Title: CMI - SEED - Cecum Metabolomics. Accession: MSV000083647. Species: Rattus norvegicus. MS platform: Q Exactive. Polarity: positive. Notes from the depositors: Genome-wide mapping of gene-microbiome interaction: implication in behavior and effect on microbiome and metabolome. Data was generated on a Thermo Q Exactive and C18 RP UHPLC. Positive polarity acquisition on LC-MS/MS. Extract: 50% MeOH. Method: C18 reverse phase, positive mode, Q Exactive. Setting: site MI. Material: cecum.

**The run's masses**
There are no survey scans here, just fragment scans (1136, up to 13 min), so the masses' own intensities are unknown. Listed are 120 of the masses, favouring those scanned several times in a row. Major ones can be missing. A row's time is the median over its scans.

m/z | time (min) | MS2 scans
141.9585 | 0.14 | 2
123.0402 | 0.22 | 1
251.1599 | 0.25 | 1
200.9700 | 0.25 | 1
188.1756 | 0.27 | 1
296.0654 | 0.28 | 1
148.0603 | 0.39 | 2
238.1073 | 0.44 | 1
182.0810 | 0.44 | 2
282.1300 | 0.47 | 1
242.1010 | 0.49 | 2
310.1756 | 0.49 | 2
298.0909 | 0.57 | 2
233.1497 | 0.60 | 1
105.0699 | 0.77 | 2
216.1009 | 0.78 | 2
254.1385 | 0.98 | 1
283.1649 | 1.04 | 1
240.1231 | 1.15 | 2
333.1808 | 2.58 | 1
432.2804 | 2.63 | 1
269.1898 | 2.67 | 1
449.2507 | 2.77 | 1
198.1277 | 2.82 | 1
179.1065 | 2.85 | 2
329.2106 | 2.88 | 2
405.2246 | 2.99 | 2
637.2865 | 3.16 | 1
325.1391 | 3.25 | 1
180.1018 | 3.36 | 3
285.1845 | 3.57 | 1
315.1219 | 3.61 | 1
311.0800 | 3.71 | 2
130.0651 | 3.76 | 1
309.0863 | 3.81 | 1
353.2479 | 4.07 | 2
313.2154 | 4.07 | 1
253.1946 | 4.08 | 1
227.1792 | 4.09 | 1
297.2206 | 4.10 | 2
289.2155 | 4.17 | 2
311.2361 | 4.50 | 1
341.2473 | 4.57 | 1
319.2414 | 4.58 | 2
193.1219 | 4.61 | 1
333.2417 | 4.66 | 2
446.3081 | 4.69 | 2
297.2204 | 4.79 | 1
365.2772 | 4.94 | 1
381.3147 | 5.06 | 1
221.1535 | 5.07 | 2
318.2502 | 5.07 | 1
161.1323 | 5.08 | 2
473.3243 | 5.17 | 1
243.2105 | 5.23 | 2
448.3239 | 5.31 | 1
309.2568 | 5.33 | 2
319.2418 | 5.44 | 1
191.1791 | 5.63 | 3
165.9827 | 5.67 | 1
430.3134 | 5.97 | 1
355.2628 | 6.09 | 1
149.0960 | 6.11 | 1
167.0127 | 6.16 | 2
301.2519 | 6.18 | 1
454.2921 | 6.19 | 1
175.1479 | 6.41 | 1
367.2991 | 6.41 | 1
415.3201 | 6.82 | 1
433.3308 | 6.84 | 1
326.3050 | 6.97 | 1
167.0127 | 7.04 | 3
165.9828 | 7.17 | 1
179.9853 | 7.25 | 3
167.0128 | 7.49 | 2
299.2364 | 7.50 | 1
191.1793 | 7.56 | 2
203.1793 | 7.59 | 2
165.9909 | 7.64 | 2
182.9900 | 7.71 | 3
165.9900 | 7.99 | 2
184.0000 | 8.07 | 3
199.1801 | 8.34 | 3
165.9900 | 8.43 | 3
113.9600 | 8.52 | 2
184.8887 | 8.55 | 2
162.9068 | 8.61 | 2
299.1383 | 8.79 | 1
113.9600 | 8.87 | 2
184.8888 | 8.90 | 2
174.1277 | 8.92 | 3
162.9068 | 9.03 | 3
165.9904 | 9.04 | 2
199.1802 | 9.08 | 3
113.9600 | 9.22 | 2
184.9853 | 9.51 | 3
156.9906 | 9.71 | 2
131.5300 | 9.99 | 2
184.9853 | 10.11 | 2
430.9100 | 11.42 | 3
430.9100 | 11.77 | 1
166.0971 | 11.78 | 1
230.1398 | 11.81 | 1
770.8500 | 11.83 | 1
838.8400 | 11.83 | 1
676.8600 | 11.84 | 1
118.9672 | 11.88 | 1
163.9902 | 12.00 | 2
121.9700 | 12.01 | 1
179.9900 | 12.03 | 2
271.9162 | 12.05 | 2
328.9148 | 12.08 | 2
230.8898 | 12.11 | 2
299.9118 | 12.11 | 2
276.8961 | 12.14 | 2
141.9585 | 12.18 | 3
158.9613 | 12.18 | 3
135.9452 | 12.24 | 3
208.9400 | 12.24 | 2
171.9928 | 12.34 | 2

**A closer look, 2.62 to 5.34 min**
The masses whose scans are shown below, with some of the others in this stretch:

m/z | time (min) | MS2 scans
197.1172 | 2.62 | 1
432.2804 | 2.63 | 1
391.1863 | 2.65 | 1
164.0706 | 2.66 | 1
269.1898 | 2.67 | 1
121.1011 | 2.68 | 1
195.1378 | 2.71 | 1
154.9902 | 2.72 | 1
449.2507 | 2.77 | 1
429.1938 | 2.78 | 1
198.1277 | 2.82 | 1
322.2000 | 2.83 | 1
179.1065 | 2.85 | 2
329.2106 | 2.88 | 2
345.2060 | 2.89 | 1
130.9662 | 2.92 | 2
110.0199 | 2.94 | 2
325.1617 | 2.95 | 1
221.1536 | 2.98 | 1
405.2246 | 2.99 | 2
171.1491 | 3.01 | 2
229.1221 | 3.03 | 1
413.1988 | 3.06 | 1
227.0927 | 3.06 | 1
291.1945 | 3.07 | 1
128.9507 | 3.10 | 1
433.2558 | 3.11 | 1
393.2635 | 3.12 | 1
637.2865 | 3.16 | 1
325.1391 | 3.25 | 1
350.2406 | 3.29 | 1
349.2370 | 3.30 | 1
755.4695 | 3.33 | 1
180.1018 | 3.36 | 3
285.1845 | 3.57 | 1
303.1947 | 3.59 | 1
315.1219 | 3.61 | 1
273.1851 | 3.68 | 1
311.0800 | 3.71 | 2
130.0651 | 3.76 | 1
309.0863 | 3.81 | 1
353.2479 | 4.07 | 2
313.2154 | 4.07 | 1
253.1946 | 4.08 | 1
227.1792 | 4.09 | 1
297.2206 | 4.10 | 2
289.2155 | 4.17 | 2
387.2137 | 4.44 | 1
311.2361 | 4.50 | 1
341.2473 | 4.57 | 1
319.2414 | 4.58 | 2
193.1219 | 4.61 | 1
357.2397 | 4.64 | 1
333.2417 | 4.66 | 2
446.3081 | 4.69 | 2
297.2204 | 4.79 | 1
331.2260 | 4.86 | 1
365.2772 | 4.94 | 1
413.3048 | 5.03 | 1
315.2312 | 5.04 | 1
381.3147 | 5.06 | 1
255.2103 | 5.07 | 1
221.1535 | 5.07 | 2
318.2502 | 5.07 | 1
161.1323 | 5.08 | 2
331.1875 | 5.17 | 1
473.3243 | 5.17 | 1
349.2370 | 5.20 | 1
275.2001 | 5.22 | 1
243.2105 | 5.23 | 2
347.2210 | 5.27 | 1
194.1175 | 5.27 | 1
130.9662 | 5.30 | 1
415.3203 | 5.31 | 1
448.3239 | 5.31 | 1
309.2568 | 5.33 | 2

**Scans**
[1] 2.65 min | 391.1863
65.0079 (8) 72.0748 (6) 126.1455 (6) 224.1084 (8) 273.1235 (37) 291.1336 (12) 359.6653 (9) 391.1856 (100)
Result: Ion formula probably C20H27N2O6+. This scan alone may not settle the call.
Peak formulas, by exact mass:
391.1856 = C20H27N2O6+ precursor
291.1336 = C15H19N2O4+
273.1235 = C15H17N2O3+

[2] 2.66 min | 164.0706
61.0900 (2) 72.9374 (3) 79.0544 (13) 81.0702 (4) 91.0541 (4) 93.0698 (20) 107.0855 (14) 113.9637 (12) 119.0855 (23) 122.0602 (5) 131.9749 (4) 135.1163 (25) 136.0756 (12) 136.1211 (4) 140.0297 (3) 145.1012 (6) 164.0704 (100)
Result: Ion formula C9H10NO2+; adduct and structure open. This ion alone may not settle the call.

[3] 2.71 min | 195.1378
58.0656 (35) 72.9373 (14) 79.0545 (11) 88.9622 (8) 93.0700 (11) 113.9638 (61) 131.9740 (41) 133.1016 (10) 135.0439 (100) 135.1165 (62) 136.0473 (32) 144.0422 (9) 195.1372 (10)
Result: Ion C12H19O2+, likely [M+H]+ of C12H18O2; structure open.

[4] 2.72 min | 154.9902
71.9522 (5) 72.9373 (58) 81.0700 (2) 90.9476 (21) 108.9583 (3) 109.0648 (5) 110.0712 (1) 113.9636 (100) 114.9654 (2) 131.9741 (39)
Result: Likely inorganic or metal-containing ion.

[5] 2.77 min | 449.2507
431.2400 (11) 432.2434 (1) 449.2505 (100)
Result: Ion C23H38NaO7+, likely [M+Na]+ of C23H38O7; structure open.
Peak formulas, by exact mass:
449.2505 = C23H38NaO7+ precursor
431.2400 = C23H36NaO6+

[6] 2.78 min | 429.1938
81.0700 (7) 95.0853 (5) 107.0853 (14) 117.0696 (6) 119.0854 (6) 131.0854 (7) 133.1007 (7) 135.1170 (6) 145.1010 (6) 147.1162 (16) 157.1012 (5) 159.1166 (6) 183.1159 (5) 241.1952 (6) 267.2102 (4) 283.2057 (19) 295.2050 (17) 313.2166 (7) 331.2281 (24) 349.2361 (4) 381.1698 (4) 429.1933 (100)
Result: Neutral losses: SO3 to 349.2361. By mass alone: 159.1166 C12H15+, 157.1012 C12H13+, 147.1162 C11H15+, 145.1010 C11H13+, 135.1170 C10H15+, 133.1007 C10H13+, 131.0854 C10H11+, 119.0854 C9H11+, 117.0696 C9H9+, 107.0853 C8H11+, 95.0853 C7H11+, 81.0700 C6H9+. Candidate ion formulas, none certain: C24H30ClN2O3+, score 0.35. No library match.

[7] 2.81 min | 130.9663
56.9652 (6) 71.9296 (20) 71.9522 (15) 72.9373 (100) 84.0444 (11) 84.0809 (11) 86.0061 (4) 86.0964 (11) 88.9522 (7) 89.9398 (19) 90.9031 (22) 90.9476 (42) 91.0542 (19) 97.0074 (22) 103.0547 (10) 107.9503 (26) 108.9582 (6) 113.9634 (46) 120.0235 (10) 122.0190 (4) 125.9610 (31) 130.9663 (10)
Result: Likely inorganic or metal-containing ion.

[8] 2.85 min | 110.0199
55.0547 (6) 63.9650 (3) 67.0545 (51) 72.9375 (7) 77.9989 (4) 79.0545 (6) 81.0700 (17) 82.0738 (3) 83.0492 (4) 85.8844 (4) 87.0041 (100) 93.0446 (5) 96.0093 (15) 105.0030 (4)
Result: Likely inorganic or metal-containing ion. This scan alone may not settle the call.

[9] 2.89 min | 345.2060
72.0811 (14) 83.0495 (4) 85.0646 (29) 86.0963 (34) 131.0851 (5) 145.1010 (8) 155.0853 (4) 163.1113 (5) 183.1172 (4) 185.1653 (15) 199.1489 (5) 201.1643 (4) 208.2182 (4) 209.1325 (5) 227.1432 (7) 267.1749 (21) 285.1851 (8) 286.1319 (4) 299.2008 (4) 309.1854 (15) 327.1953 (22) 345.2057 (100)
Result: Neutral losses: H2O to 327.1953, 2 H2O to 309.1854, C2H4O2 to 285.1851, C6H10O4 to 199.1489. By mass alone: 155.0853 C12H11+, 145.1010 C11H13+, 131.0851 C10H11+, 86.0963 C5H12N+, 85.0646 C5H9O+, 83.0495 C5H7O+, 72.0811 C4H10N+. Possible markers: 86.0963 (leucine or isoleucine immonium). Formula: undetermined. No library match.

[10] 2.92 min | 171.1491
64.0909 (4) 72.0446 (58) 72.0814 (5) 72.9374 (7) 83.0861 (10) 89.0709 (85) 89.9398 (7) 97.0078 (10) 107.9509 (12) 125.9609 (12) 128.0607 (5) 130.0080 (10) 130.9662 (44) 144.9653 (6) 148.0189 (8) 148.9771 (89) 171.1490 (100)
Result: Ion formula probably C9H19N2O+.

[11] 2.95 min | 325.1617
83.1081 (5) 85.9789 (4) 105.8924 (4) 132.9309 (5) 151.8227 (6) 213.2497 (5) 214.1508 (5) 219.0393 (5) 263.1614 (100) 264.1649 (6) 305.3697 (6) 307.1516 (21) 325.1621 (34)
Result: Ion formula C15H26NaO6+; adduct and structure open. This scan alone may not settle the call.
Peak formulas, by exact mass:
325.1621 = C15H26NaO6+ precursor
307.1516 = C15H24NaO5+
263.1614 = C14H24NaO3+

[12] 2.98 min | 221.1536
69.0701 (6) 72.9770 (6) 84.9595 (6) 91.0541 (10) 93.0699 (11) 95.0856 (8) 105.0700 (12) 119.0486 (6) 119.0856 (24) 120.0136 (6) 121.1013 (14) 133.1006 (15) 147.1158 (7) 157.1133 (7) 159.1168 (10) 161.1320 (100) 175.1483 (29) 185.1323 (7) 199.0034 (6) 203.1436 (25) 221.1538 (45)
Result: Ion C14H21O2+, likely [M+H]+ of C14H20O2; structure open.
Peak formulas, by exact mass:
221.1538 = C14H21O2+ precursor
203.1436 = C14H19O+
185.1323 = C14H17+
175.1483 = C13H19+
161.1320 = C12H17+
159.1168 = C12H15+
147.1158 = C11H15+
133.1006 = C10H13+
121.1013 = C9H13+
119.0856 = C9H11+
119.0486 = C8H7O+
105.0700 = C8H9+
95.0856 = C7H11+
93.0699 = C7H9+
91.0541 = C7H7+
69.0701 = C5H9+

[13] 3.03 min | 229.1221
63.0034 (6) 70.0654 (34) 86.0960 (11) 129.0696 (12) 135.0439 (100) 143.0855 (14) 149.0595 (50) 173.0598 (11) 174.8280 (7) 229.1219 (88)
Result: Neutral losses: C4H8 to 173.0598. By mass alone: 143.0855 C11H11+, 129.0696 C10H9+, 86.0960 C5H12N+, 70.0654 C4H8N+. Possible markers: 70.0654 (proline immonium). Formula: undetermined. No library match.

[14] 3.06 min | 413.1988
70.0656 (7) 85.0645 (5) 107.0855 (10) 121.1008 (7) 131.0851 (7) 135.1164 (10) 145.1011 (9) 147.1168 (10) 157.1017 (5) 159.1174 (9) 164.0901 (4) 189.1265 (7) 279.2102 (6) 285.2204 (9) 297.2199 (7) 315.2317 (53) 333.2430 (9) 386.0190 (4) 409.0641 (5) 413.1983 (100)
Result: Neutral losses: SO3 to 333.2430. By mass alone: 157.1017 C12H13+, 147.1168 C11H15+, 145.1011 C11H13+, 135.1164 C10H15+, 131.0851 C10H11+, 121.1008 C9H13+, 107.0855 C8H11+, 85.0645 C5H9O+, 70.0656 C4H8N+. Formula: undetermined. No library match.

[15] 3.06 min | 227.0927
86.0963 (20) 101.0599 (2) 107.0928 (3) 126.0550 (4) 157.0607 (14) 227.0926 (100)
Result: By mass alone: 101.0599 C5H9O2+, 86.0963 C5H12N+. Possible markers: 86.0963 (leucine or isoleucine immonium). Formula: undetermined. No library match.

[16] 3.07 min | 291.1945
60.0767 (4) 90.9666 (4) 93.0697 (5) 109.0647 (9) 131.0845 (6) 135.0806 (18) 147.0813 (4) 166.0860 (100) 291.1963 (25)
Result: Ion formula probably C18H27O3+. Much of the strong signal is not assigned to this ion.

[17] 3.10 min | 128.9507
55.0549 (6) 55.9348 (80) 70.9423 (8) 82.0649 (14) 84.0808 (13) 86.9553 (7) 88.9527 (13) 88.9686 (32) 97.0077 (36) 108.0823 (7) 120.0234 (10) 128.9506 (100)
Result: Likely inorganic or metal-containing ion.

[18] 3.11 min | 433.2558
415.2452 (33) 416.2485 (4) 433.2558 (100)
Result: Ion formula probably C23H38NaO6+.
Peak formulas, by exact mass:
433.2558 = C23H38NaO6+ precursor
415.2452 = C23H36NaO5+

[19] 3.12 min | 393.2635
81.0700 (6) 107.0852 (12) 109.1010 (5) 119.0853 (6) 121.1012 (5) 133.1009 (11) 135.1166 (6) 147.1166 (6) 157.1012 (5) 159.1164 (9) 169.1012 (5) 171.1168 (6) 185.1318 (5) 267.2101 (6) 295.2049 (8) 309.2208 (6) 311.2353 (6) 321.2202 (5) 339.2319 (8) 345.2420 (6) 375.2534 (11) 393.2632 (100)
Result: Ion formula probably C23H37O5+.
Ranked candidates for C23H36O5 [M+H]+:
CC1=C2C(O)C(=O)C3(C)C(C)CC4OCC4(C)C3C(C)C(O)(CC1O)C2(C)C (7%)
CC1=C2C(O)C(=O)C3(C)C(O)CC4OCC4(C)C3C(C)C(O)(CC1C)C2(C)C (6%)
CC1=C2C(C)C(=O)C3(C)C(C)CC4OCC4(O)C3C(O)C(O)(CC1C)C2(C)C (3%)
CC1=C2C(C)C(=O)C3(C)C(O)CC4OCC4(C)C3C(C)C(O)(CC1O)C2(C)C (3%)
not listed (81%)
Peak formulas, by exact mass:
393.2632 = C23H37O5+ precursor
375.2534 = C23H35O4+
345.2420 = C22H33O3+
339.2319 = C23H31O2+
321.2202 = C23H29O+
309.2208 = C22H29O+
295.2049 = C21H27O+
267.2101 = C20H27+
185.1318 = C14H17+
171.1168 = C13H15+
169.1012 = C13H13+
159.1164 = C12H15+
157.1012 = C12H13+
147.1166 = C11H15+
135.1166 = C10H15+
133.1009 = C10H13+
121.1012 = C9H13+
119.0853 = C9H11+
109.1010 = C8H13+
107.0852 = C8H11+
81.0700 = C6H9+

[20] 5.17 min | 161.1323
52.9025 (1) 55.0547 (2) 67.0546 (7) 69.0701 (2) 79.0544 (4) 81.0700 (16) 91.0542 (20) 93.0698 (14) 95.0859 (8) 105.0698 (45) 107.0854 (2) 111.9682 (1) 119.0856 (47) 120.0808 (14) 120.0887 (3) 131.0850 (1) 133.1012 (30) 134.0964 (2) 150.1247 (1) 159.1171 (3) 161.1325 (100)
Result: Neutral losses: C2H4 to 133.1012, C3H6 to 119.0856, C4H8 to 105.0698, C5H8 to 93.0698. Candidate ion formulas, none certain: C12H17+, score 0.89. Under C12H17+: assigned ions: 133.1012 C10H13+, 119.0856 C9H11+, 107.0854 C8H11+, 105.0698 C8H9+, 95.0859 C7H11+, 93.0698 C7H9+, 91.0542 C7H7+, 81.0700 C6H9+, 79.0544 C6H7+, 69.0701 C5H9+, 67.0546 C5H7+, 55.0547 C4H7+. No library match.

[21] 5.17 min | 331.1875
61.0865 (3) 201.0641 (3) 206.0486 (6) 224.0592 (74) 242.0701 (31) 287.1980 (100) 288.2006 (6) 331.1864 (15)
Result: Ion C18H28NaO4+, likely [M+Na]+ of C18H28O4; structure open.

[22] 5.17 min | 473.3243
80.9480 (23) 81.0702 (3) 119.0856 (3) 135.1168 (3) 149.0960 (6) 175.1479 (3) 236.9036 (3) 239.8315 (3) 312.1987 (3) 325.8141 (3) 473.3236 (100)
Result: Ion formula probably C29H45O5+. This scan alone may not settle the call.

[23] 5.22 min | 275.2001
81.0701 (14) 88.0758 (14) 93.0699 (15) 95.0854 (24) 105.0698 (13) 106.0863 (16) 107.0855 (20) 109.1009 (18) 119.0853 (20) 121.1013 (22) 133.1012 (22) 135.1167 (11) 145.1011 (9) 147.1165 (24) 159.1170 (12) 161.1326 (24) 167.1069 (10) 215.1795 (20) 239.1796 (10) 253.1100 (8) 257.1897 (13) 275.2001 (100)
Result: Neutral losses: H2O to 257.1897, 2 H2O to 239.1796, C2H4O2 to 215.1795. By mass alone: 167.1069 C10H15O2+, 161.1326 C12H17+, 159.1170 C12H15+, 147.1165 C11H15+, 145.1011 C11H13+, 135.1167 C10H15+, 133.1012 C10H13+, 121.1013 C9H13+, 119.0853 C9H11+, 109.1009 C8H13+, 107.0855 C8H11+, 105.0698 C8H9+, 95.0854 C7H11+, 93.0699 C7H9+, 81.0701 C6H9+. Formula: undetermined. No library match.

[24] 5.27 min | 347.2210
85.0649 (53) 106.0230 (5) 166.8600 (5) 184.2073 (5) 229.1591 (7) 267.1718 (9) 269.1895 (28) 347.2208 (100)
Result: Ion C21H31O4+, likely [M+H]+ of C21H30O4; structure open.
Ranked candidates for C21H30O4 [M+H]+:
CC(=O)C1CCC2C3C(=O)C=C4CC(O)CCC4(C)C3C(O)CC12C (15%)
6beta,11alpha-Dihydroxyprogesterone, CC(=O)C1CCC2C3CC(O)C4=CC(=O)CCC4(C)C3C(O)CC12C (11%)
CC(=O)C1CCC2C3CC(O)C4=CC(=O)CC(O)C4(C)C3CCC12C (6%)
not listed (68%)
Peak formulas, by exact mass:
347.2208 = C21H31O4+ precursor
269.1895 = C19H25O+
229.1591 = C16H21O+
85.0649 = C5H9O+

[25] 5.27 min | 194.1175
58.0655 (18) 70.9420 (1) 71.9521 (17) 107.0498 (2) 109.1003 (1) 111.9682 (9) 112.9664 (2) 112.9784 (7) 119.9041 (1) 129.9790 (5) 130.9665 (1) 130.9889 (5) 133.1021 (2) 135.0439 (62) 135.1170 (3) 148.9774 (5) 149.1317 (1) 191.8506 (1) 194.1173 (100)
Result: Ion C11H16NO2+, likely [M]+ of C11H16NO2; structure open.
Ranked candidates for C11H16NO2 [M]+:
(4-carboxyphenyl)methyl-trimethylazanium, C[N+](C)(C)Cc1ccc(C(=O)O)cc1 (48%)
(3-carboxyphenyl)methyl-trimethylazanium, C[N+](C)(C)Cc1cccc(C(=O)O)c1 (3%)
not listed (49%)
Peak formulas, by exact mass:
194.1173 = C11H16NO2+ precursor
135.1170 = C10H15+
135.0439 = C8H7O2+
58.0655 = C3H8N+

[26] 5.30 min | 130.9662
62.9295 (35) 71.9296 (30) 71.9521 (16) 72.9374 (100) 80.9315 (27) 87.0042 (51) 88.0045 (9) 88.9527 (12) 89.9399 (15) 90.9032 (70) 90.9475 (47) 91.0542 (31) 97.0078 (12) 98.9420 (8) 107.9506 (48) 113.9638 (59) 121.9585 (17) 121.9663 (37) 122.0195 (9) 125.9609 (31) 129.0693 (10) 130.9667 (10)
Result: Likely inorganic or metal-containing ion.

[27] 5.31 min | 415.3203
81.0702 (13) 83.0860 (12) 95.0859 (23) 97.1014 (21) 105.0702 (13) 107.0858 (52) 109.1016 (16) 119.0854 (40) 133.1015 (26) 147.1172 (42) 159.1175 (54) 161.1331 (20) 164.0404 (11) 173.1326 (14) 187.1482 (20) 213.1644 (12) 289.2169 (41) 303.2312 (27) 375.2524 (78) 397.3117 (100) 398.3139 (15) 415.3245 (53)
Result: Ion formula C27H43O3+; adduct and structure open. Class: Steroids and steroid derivatives.
Ranked candidates for C27H46O5 [M+H-2H2O]+:
trihydroxycholestanoic acid, CC(CCCC(C)C1CCC2C3C(O)CC4CC(O)CCC4(C)C3CC(O)C12C)C(=O)O (14%)
not listed (86%)
Peak formulas, by exact mass:
415.3245 = C27H43O3+ precursor
303.2312 = C20H31O2+
289.2169 = C19H29O2+
213.1644 = C16H21+
187.1482 = C14H19+
173.1326 = C13H17+
161.1331 = C12H17+
159.1175 = C12H15+
147.1172 = C11H15+
133.1015 = C10H13+
119.0854 = C9H11+
109.1016 = C8H13+
107.0858 = C8H11+
105.0702 = C8H9+
97.1014 = C7H13+
95.0859 = C7H11+
83.0860 = C6H11+
81.0702 = C6H9+

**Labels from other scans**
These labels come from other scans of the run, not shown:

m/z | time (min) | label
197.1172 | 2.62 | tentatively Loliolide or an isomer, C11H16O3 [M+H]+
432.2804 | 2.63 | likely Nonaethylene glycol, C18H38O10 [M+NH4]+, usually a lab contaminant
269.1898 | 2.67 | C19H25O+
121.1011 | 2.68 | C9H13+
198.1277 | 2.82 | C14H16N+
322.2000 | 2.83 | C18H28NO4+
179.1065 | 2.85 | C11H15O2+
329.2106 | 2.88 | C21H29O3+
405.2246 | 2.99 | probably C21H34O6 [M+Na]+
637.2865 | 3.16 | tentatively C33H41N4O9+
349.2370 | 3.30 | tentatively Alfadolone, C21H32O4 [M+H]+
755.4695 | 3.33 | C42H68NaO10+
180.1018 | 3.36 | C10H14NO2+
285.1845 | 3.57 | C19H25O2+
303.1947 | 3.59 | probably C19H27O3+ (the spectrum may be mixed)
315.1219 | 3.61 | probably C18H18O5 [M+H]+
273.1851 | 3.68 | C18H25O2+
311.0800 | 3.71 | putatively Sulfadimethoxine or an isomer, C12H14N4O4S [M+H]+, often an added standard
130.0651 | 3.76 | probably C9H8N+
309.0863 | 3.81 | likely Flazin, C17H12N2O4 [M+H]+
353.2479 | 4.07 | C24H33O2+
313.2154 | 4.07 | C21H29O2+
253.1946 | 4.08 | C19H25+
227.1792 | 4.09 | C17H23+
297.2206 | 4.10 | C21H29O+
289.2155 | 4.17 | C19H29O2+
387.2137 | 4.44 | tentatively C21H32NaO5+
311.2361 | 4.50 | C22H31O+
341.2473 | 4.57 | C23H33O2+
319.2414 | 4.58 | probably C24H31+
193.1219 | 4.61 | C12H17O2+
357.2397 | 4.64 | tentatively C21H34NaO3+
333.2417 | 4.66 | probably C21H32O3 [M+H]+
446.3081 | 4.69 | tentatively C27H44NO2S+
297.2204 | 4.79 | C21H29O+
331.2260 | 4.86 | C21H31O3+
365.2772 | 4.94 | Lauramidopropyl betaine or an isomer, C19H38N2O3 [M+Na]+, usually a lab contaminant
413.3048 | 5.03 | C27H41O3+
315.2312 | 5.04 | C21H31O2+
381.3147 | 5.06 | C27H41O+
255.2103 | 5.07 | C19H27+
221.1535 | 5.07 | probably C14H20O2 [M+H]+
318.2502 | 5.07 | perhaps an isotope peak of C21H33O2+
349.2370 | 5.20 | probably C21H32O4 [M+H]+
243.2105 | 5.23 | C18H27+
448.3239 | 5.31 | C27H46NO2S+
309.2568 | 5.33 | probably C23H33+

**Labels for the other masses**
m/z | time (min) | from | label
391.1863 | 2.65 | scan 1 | tentatively C20H27N2O6+
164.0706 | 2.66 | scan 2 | probably C9H10NO2+
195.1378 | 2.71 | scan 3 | probably C12H18O2 [M+H]+
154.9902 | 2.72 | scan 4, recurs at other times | probably an inorganic or metal-containing ion (perhaps background, or a peak's tail)
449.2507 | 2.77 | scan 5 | probably C23H38O7 [M+Na]+
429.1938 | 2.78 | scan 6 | unlabelled
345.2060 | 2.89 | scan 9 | unlabelled
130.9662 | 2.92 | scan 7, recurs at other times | probably an inorganic or metal-containing ion (perhaps background, or a peak's tail)
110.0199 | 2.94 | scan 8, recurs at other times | probably an inorganic or metal-containing ion (perhaps background, or a peak's tail)
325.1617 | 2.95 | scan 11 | probably C15H26NaO6+
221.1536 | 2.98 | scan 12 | probably C14H20O2 [M+H]+
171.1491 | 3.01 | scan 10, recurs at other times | tentatively C9H19N2O+ (perhaps background, or a peak's tail)
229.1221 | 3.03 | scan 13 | unlabelled
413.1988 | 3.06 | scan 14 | unlabelled
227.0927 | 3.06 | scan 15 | unlabelled
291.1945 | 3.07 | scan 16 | tentatively C18H27O3+ (the spectrum may be mixed)
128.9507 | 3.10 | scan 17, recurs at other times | probably an inorganic or metal-containing ion (perhaps background, or a peak's tail)
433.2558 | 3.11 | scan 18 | tentatively C23H38NaO6+
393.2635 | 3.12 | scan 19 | tentatively C23H37O5+
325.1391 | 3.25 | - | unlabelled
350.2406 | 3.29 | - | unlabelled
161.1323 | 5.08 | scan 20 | unlabelled
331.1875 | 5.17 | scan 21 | probably C18H28O4 [M+Na]+
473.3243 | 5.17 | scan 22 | tentatively C29H45O5+
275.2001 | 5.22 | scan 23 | unlabelled
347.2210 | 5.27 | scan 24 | probably C21H30O4 [M+H]+
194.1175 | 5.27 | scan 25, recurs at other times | probably C11H16NO2 [M]+ (perhaps background, or a peak's tail)
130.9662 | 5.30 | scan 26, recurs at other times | probably an inorganic or metal-containing ion (perhaps background, or a peak's tail)
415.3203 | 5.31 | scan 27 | C27H43O3+